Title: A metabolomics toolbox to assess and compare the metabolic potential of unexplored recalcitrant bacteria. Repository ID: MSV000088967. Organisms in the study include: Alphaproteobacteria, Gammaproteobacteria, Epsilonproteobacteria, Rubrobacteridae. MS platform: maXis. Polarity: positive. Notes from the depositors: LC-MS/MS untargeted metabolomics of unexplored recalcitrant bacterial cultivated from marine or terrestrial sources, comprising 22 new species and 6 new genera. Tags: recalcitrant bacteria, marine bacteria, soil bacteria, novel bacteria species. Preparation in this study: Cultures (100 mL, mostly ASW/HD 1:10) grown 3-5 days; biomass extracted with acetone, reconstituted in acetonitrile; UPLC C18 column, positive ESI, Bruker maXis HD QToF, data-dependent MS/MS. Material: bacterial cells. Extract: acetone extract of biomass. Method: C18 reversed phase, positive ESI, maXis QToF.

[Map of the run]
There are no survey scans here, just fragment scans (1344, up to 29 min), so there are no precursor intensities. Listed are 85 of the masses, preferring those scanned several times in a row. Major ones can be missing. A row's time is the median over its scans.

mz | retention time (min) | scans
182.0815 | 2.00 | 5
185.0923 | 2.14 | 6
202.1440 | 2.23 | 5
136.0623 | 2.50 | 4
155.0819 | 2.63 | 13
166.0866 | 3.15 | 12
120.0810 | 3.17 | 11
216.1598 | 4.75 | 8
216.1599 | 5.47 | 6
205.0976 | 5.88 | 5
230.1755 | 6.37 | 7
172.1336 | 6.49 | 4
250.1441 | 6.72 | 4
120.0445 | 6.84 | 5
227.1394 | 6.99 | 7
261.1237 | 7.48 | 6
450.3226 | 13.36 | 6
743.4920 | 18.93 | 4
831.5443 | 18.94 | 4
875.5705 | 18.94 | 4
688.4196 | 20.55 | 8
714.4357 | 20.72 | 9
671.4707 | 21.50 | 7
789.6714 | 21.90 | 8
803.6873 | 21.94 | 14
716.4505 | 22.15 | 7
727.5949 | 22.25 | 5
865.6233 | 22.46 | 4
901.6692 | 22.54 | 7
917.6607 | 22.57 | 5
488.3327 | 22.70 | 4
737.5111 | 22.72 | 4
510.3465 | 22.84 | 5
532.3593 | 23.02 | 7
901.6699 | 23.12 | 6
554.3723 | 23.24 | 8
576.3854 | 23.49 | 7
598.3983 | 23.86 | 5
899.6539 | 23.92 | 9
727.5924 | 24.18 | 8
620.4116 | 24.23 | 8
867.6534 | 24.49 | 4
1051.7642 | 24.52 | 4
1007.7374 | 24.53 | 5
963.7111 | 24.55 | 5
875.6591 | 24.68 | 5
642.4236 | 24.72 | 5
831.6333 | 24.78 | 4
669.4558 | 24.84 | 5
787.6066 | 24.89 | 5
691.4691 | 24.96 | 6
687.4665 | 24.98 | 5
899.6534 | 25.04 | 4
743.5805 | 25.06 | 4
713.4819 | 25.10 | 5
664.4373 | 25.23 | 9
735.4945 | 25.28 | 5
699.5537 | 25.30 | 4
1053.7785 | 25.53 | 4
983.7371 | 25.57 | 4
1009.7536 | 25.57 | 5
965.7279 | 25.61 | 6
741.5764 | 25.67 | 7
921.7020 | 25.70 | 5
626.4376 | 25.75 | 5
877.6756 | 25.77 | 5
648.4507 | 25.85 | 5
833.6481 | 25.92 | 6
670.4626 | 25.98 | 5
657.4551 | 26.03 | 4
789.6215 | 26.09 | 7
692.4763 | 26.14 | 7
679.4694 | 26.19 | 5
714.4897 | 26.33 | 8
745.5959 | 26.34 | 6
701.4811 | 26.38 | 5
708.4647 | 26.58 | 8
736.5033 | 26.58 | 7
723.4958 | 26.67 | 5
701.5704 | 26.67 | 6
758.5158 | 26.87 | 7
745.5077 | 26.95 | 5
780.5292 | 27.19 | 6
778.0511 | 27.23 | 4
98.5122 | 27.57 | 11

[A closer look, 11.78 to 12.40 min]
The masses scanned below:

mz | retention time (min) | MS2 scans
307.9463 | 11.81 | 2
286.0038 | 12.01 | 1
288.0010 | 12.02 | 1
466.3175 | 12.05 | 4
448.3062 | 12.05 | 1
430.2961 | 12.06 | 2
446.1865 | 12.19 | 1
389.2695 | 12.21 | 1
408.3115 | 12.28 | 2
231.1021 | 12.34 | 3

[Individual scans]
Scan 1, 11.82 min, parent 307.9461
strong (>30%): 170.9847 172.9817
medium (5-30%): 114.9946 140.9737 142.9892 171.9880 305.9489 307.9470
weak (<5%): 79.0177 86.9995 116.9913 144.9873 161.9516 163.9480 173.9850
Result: Reads as inorganic or metal-containing ion.

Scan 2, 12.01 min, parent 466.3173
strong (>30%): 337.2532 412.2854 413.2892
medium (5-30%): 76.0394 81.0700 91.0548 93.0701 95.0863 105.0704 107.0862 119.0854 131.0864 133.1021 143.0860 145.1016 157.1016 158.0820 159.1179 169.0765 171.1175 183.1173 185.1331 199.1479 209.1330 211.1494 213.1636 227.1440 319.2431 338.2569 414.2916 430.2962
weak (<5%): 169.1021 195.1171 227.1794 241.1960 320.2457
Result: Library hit: glycocholic acid; C26H43NO6; [M+H]+; CC(CCC(=O)NCC(=O)O)C1CCC2C3C(O)CC4CC(O)CCC4(C)C3CC(O)C12C. Stereochemistry is not determined.
Peak formulas, by exact mass:
76.0394 = C2H6NO2+
81.0700 = C6H9+
93.0701 = C7H9+
95.0863 = C7H11+
105.0704 = C8H9+
107.0862 = C8H11+
119.0854 = C9H11+
131.0864 = C10H11+
133.1021 = C10H13+
143.0860 = C11H11+
145.1016 = C11H13+
157.1016 = C12H13+
158.0820 = C7H12NO3+
159.1179 = C12H15+
169.1021 = C13H13+
171.1175 = C13H15+
183.1173 = C14H15+
185.1331 = C14H17+
199.1479 = C15H19+
209.1330 = C16H17+
211.1494 = C16H19+
213.1636 = C16H21+
227.1440 = C16H19O+
227.1794 = C17H23+
241.1960 = C18H25+
319.2431 = C24H31+
337.2532 = C24H33O+
412.2854 = C26H38NO3+ (loss of 3 H2O)
430.2962 = C26H40NO4+ (loss of 2 H2O)

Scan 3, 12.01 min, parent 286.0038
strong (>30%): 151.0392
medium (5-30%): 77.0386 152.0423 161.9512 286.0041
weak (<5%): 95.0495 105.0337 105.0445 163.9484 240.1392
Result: Tentative composition C12H10Cl2NO3+.
Peak formulas, by exact mass:
77.0386 = C6H5+
95.0495 = C6H7O+
151.0392 = C8H7O3+
161.9512 = C5H2Cl2NO+
286.0041 = C12H10Cl2NO3+ precursor

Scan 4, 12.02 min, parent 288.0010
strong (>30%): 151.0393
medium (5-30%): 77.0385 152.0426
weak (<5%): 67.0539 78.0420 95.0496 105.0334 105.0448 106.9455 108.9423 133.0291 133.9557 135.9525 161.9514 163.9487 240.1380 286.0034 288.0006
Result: Tentative composition C12H10Cl2NO3+. The selected precursor is its M+2 isotope peak.

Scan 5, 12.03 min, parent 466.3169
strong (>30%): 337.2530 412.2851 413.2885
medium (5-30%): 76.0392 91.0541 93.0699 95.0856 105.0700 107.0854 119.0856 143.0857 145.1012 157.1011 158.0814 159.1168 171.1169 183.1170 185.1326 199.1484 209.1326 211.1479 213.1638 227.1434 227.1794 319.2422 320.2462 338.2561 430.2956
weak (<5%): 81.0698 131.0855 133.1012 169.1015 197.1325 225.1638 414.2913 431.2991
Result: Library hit: glycocholic acid; C26H43NO6; [M+H]+; CC(CCC(=O)NCC(=O)O)C1CCC2C3C(O)CC4CC(O)CCC4(C)C3CC(O)C12C. Isomers are not excluded.
Peak formulas, by exact mass:
76.0392 = C2H6NO2+
81.0698 = C6H9+
93.0699 = C7H9+
95.0856 = C7H11+
105.0700 = C8H9+
107.0854 = C8H11+
119.0856 = C9H11+
131.0855 = C10H11+
133.1012 = C10H13+
143.0857 = C11H11+
145.1012 = C11H13+
157.1011 = C12H13+
158.0814 = C7H12NO3+
159.1168 = C12H15+
169.1015 = C13H13+
171.1169 = C13H15+
183.1170 = C14H15+
185.1326 = C14H17+
197.1325 = C15H17+
199.1484 = C15H19+
209.1326 = C16H17+
211.1479 = C16H19+
213.1638 = C16H21+
225.1638 = C17H21+
227.1434 = C16H19O+
227.1794 = C17H23+
319.2422 = C24H31+
337.2530 = C24H33O+
412.2851 = C26H38NO3+ (loss of 3 H2O)
430.2956 = C26H40NO4+ (loss of 2 H2O)

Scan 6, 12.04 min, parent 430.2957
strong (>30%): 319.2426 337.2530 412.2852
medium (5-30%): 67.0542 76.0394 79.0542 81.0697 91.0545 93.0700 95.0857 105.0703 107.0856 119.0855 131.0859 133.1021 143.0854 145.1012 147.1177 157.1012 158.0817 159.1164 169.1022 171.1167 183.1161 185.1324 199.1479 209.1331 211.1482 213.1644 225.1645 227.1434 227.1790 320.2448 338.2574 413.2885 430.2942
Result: Comes out with scan 2, and the two masses fit one molecule, C26H43NO6, as [M+H]+ there and [M+H-2H2O]+ here. The ion is then C26H40NO4+.
Peak formulas, by exact mass:
67.0542 = C5H7+
76.0394 = C2H6NO2+
79.0542 = C6H7+
81.0697 = C6H9+
91.0545 = C7H7+
93.0700 = C7H9+
95.0857 = C7H11+
105.0703 = C8H9+
107.0856 = C8H11+
119.0855 = C9H11+
131.0859 = C10H11+
133.1021 = C10H13+
143.0854 = C11H11+
145.1012 = C11H13+
147.1177 = C11H15+
157.1012 = C12H13+
158.0817 = C7H12NO3+
159.1164 = C12H15+
169.1022 = C13H13+
171.1167 = C13H15+
183.1161 = C14H15+
185.1324 = C14H17+
199.1479 = C15H19+
209.1331 = C16H17+
211.1482 = C16H19+
213.1644 = C16H21+
225.1645 = C17H21+
227.1434 = C16H19O+
227.1790 = C17H23+
319.2426 = C24H31+
337.2530 = C24H33O+ (loss of C2H7NO3)
412.2852 = C26H38NO3+ (loss of H2O)
430.2942 = C26H40NO4+ precursor

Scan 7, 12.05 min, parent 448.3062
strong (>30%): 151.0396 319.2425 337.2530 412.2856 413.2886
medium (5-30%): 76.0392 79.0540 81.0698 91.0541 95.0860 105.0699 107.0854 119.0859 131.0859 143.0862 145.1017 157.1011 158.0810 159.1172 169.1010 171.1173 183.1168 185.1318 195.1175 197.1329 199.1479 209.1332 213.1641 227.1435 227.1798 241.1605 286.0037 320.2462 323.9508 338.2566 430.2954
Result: Elutes with scan 2, and the two masses fit one molecule, C26H43NO6, as [M+H]+ there and [M+H-H2O]+ here. That would make the ion C26H42NO5+.
Peak formulas, by exact mass:
76.0392 = C2H6NO2+
79.0540 = C6H7+
81.0698 = C6H9+
91.0541 = C7H7+
95.0860 = C7H11+
105.0699 = C8H9+
107.0854 = C8H11+
119.0859 = C9H11+
131.0859 = C10H11+
143.0862 = C11H11+
145.1017 = C11H13+
151.0396 = C8H7O3+
157.1011 = C12H13+
158.0810 = C7H12NO3+
159.1172 = C12H15+
169.1010 = C13H13+
171.1173 = C13H15+
183.1168 = C14H15+
185.1318 = C14H17+
195.1175 = C15H15+
197.1329 = C15H17+
199.1479 = C15H19+
209.1332 = C16H17+
213.1641 = C16H21+
227.1435 = C16H19O+
227.1798 = C17H23+
319.2425 = C24H31+
337.2530 = C24H33O+
412.2856 = C26H38NO3+ (loss of 2 H2O)
430.2954 = C26H40NO4+ (loss of H2O)

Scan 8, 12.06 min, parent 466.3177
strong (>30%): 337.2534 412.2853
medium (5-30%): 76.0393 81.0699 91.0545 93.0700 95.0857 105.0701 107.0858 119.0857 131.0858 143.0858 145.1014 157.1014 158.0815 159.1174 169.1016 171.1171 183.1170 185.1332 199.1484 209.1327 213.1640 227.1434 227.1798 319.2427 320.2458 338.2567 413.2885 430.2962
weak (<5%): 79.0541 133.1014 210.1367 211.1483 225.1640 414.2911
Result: [M+H]+ of glycocholic acid (C26H43NO6); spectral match. CC(CCC(=O)NCC(=O)O)C1CCC2C3C(O)CC4CC(O)CCC4(C)C3CC(O)C12C.
Peak formulas, by exact mass:
76.0393 = C2H6NO2+
79.0541 = C6H7+
81.0699 = C6H9+
93.0700 = C7H9+
95.0857 = C7H11+
105.0701 = C8H9+
107.0858 = C8H11+
119.0857 = C9H11+
131.0858 = C10H11+
133.1014 = C10H13+
143.0858 = C11H11+
145.1014 = C11H13+
157.1014 = C12H13+
158.0815 = C7H12NO3+
159.1174 = C12H15+
169.1016 = C13H13+
171.1171 = C13H15+
183.1170 = C14H15+
185.1332 = C14H17+
199.1484 = C15H19+
209.1327 = C16H17+
211.1483 = C16H19+
213.1640 = C16H21+
225.1640 = C17H21+
227.1434 = C16H19O+
227.1798 = C17H23+
319.2427 = C24H31+
337.2534 = C24H33O+
412.2853 = C26H38NO3+ (loss of 3 H2O)
430.2962 = C26H40NO4+ (loss of 2 H2O)

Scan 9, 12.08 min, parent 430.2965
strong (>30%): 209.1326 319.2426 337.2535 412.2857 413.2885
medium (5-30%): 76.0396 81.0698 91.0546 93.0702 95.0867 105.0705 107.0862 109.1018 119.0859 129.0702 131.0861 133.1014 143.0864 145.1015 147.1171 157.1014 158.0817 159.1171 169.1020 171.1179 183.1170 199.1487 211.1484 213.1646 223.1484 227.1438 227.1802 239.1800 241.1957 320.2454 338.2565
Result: Comes out with scan 2, and together they fit one molecule, C26H43NO6, as [M+H]+ there and [M+H-2H2O]+ here. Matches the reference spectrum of glycocholic acid. Formula C26H43NO6, ion [M+H-2H2O]+, structure CC(CCC(=O)NCC(=O)O)C1CCC2C3C(O)CC4CC(O)CCC4(C)C3CC(O)C12C. Regioisomers cannot be ruled out by MS2.
Peak formulas, by exact mass:
76.0396 = C2H6NO2+
81.0698 = C6H9+
93.0702 = C7H9+
105.0705 = C8H9+
107.0862 = C8H11+
109.1018 = C8H13+
119.0859 = C9H11+
131.0861 = C10H11+
133.1014 = C10H13+
143.0864 = C11H11+
145.1015 = C11H13+
147.1171 = C11H15+
157.1014 = C12H13+
158.0817 = C7H12NO3+
159.1171 = C12H15+
169.1020 = C13H13+
171.1179 = C13H15+
183.1170 = C14H15+
199.1487 = C15H19+
209.1326 = C16H17+
211.1484 = C16H19+
213.1646 = C16H21+
223.1484 = C17H19+
227.1438 = C16H19O+
227.1802 = C17H23+
239.1800 = C18H23+
241.1957 = C18H25+
319.2426 = C24H31+
337.2535 = C24H33O+ (loss of C2H7NO3)
412.2857 = C26H38NO3+ (loss of H2O)

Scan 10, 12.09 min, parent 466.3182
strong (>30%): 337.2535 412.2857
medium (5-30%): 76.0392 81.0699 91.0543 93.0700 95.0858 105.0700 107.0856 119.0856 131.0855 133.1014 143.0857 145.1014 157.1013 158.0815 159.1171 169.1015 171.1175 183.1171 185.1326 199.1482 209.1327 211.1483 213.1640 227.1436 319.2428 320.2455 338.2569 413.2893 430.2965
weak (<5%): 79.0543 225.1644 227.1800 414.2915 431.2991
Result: Level 2: glycocholic acid | C26H43NO6 | [M+H]+ | CC(CCC(=O)NCC(=O)O)C1CCC2C3C(O)CC4CC(O)CCC4(C)C3CC(O)C12C.
Peak formulas, by exact mass:
76.0392 = C2H6NO2+
79.0543 = C6H7+
81.0699 = C6H9+
93.0700 = C7H9+
95.0858 = C7H11+
105.0700 = C8H9+
107.0856 = C8H11+
119.0856 = C9H11+
131.0855 = C10H11+
133.1014 = C10H13+
143.0857 = C11H11+
145.1014 = C11H13+
157.1013 = C12H13+
158.0815 = C7H12NO3+
159.1171 = C12H15+
169.1015 = C13H13+
171.1175 = C13H15+
183.1171 = C14H15+
185.1326 = C14H17+
199.1482 = C15H19+
209.1327 = C16H17+
211.1483 = C16H19+
213.1640 = C16H21+
225.1644 = C17H21+
227.1436 = C16H19O+
227.1800 = C17H23+
319.2428 = C24H31+
337.2535 = C24H33O+
412.2857 = C26H38NO3+ (loss of 3 H2O)
430.2965 = C26H40NO4+ (loss of 2 H2O)

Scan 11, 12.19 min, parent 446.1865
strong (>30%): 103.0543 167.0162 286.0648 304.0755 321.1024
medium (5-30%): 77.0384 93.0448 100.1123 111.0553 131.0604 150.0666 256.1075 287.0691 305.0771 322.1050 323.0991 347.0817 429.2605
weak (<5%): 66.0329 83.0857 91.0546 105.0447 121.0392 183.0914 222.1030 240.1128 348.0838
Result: Likely formula C21H27N5O4S ([M+H]+, ion C21H28N5O4S+).
Peak formulas, by exact mass:
77.0384 = C6H5+
93.0448 = C5H5N2+
100.1123 = C6H14N+
103.0543 = C8H7+
111.0553 = C5H7N2O+
131.0604 = C8H7N2+
150.0666 = C7H8N3O+
167.0162 = C8H7O2S+
286.0648 = C14H12N3O2S+
304.0755 = C14H14N3O3S+
321.1024 = C14H17N4O3S+
347.0817 = C15H15N4O4S+ (loss of C6H13N)

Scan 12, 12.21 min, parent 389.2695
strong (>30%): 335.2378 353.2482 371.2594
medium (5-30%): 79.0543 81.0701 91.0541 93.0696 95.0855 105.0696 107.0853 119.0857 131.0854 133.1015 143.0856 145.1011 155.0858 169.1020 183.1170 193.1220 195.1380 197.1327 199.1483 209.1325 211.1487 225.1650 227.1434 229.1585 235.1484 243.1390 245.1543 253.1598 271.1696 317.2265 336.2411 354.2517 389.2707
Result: Ion formula C24H37O4+; adduct and structure open.
Peak formulas, by exact mass:
79.0543 = C6H7+
81.0701 = C6H9+
91.0541 = C7H7+
93.0696 = C7H9+
95.0855 = C7H11+
105.0696 = C8H9+
107.0853 = C8H11+
119.0857 = C9H11+
131.0854 = C10H11+
133.1015 = C10H13+
143.0856 = C11H11+
145.1011 = C11H13+
155.0858 = C12H11+
169.1020 = C13H13+
183.1170 = C14H15+
193.1220 = C12H17O2+
195.1380 = C12H19O2+
197.1327 = C15H17+
199.1483 = C15H19+
209.1325 = C16H17+
211.1487 = C16H19+
225.1650 = C17H21+
227.1434 = C16H19O+
229.1585 = C16H21O+
243.1390 = C16H19O2+
245.1543 = C16H21O2+
271.1696 = C18H23O2+
317.2265 = C24H29+
335.2378 = C24H31O+ (loss of 3 H2O)
353.2482 = C24H33O2+ (loss of 2 H2O)
371.2594 = C24H35O3+ (loss of H2O)
389.2707 = C24H37O4+ precursor

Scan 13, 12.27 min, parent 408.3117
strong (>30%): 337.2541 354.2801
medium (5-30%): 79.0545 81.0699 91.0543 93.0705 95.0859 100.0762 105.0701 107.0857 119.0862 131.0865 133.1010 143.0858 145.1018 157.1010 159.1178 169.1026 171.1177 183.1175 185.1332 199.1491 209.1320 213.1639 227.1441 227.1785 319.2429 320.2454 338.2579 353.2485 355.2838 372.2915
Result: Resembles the [M+H]+ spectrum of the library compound (CC(C)CNC(=O)CCC(C)C1CCC2C3C(O)CC4CC(O)CCC4(C)C3CC(O)C12C, m/z 464.3734); the precursor differs by -C4H8. So [M+H]+ of C24H41NO4. The scaffold is a hypothesis.
Peak formulas, by exact mass:
79.0545 = C6H7+
81.0699 = C6H9+
91.0543 = C7H7+
93.0705 = C7H9+
95.0859 = C7H11+
100.0762 = C5H10NO+
105.0701 = C8H9+
107.0857 = C8H11+
119.0862 = C9H11+
131.0865 = C10H11+
133.1010 = C10H13+
143.0858 = C11H11+
145.1018 = C11H13+
157.1010 = C12H13+
159.1178 = C12H15+
171.1177 = C13H15+
183.1175 = C14H15+
185.1332 = C14H17+
199.1491 = C15H19+
209.1320 = C16H17+
213.1639 = C16H21+
319.2429 = C24H31+
337.2541 = C24H33O+
354.2801 = C24H36NO+ (loss of 3 H2O)
372.2915 = C24H38NO2+ (loss of 2 H2O)

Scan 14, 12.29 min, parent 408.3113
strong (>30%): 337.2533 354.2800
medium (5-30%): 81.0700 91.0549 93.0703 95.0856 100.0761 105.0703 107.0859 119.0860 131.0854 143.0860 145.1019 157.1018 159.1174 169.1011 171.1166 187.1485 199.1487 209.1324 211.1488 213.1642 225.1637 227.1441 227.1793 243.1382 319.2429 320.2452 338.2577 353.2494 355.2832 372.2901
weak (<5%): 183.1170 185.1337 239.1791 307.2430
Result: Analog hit: a known compound | CC(C)CNC(=O)CCC(C)C1CCC2C3C(O)CC4CC(O)CCC4(C)C3CC(O)C12C | [M+H]+ | delta -56.0626 | -C4H8. Ion C24H42NO4+, neutral C24H41NO4. The formula is firmer than the structure.
Peak formulas, by exact mass:
81.0700 = C6H9+
91.0549 = C7H7+
93.0703 = C7H9+
95.0856 = C7H11+
100.0761 = C5H10NO+
105.0703 = C8H9+
107.0859 = C8H11+
119.0860 = C9H11+
131.0854 = C10H11+
143.0860 = C11H11+
145.1019 = C11H13+
157.1018 = C12H13+
159.1174 = C12H15+
171.1166 = C13H15+
183.1170 = C14H15+
185.1337 = C14H17+
187.1485 = C14H19+
199.1487 = C15H19+
209.1324 = C16H17+
211.1488 = C16H19+
213.1642 = C16H21+
319.2429 = C24H31+
337.2533 = C24H33O+
354.2800 = C24H36NO+ (loss of 3 H2O)
372.2901 = C24H38NO2+ (loss of 2 H2O)

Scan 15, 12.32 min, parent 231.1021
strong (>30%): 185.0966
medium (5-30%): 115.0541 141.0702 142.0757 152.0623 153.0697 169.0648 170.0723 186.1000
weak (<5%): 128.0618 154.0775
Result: Likely formula C14H14O3 ([M+H]+, ion C14H15O3+).
Peak formulas, by exact mass:
115.0541 = C9H7+
141.0702 = C11H9+ (loss of C3H6O3)
153.0697 = C12H9+ (loss of C2H6O3)
169.0648 = C12H9O+ (loss of C2H6O2)
170.0723 = C12H10O+•
185.0966 = C13H13O+ (loss of CH2O2)

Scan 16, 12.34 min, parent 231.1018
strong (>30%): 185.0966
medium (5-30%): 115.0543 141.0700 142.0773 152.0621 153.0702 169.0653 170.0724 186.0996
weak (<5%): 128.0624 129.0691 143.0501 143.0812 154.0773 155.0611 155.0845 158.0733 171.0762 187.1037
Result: Likely formula C14H14O3 ([M+H]+, ion C14H15O3+).
Peak formulas, by exact mass:
115.0543 = C9H7+
141.0700 = C11H9+ (loss of C3H6O3)
153.0702 = C12H9+ (loss of C2H6O3)
169.0653 = C12H9O+ (loss of C2H6O2)
170.0724 = C12H10O+•
185.0966 = C13H13O+ (loss of CH2O2)

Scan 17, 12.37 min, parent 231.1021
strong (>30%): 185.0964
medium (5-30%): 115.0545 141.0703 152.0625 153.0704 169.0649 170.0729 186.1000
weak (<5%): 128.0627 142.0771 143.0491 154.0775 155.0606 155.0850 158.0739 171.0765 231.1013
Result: Likely formula C14H14O3 ([M+H]+, ion C14H15O3+).
Peak formulas, by exact mass:
115.0545 = C9H7+
141.0703 = C11H9+ (loss of C3H6O3)
153.0704 = C12H9+ (loss of C2H6O3)
169.0649 = C12H9O+ (loss of C2H6O2)
170.0729 = C12H10O+•
185.0964 = C13H13O+ (loss of CH2O2)
231.1013 = C14H15O3+ precursor

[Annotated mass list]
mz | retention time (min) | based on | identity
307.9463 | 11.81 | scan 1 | probably an inorganic or metal-containing ion
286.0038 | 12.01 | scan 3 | tentatively C12H10Cl2NO3+
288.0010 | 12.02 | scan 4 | perhaps an isotope peak of C12H10Cl2NO3+
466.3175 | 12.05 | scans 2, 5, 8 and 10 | putatively glycocholic acid, C26H43NO6 [M+H]+
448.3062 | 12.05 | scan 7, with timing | probably [M+H-H2O]+ of the molecule that gives 466.3175 (putatively glycocholic acid)
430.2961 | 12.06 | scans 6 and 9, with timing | probably [M+H-2H2O]+ of the molecule that gives 466.3175 (putatively glycocholic acid)
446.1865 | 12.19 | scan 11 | probably C21H27N5O4S [M+H]+
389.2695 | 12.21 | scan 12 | C24H37O4+
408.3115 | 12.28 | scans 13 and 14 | probably C24H41NO4 [M+H]+
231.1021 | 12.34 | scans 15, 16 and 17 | probably C14H14O3 [M+H]+

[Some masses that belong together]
- At 12.05 min, 3 masses probably come from one molecule, putatively glycocholic acid (C26H43NO6): 466.3175 [M+H]+, 448.3062 [M+H-H2O]+ and 430.2961 [M+H-2H2O]+.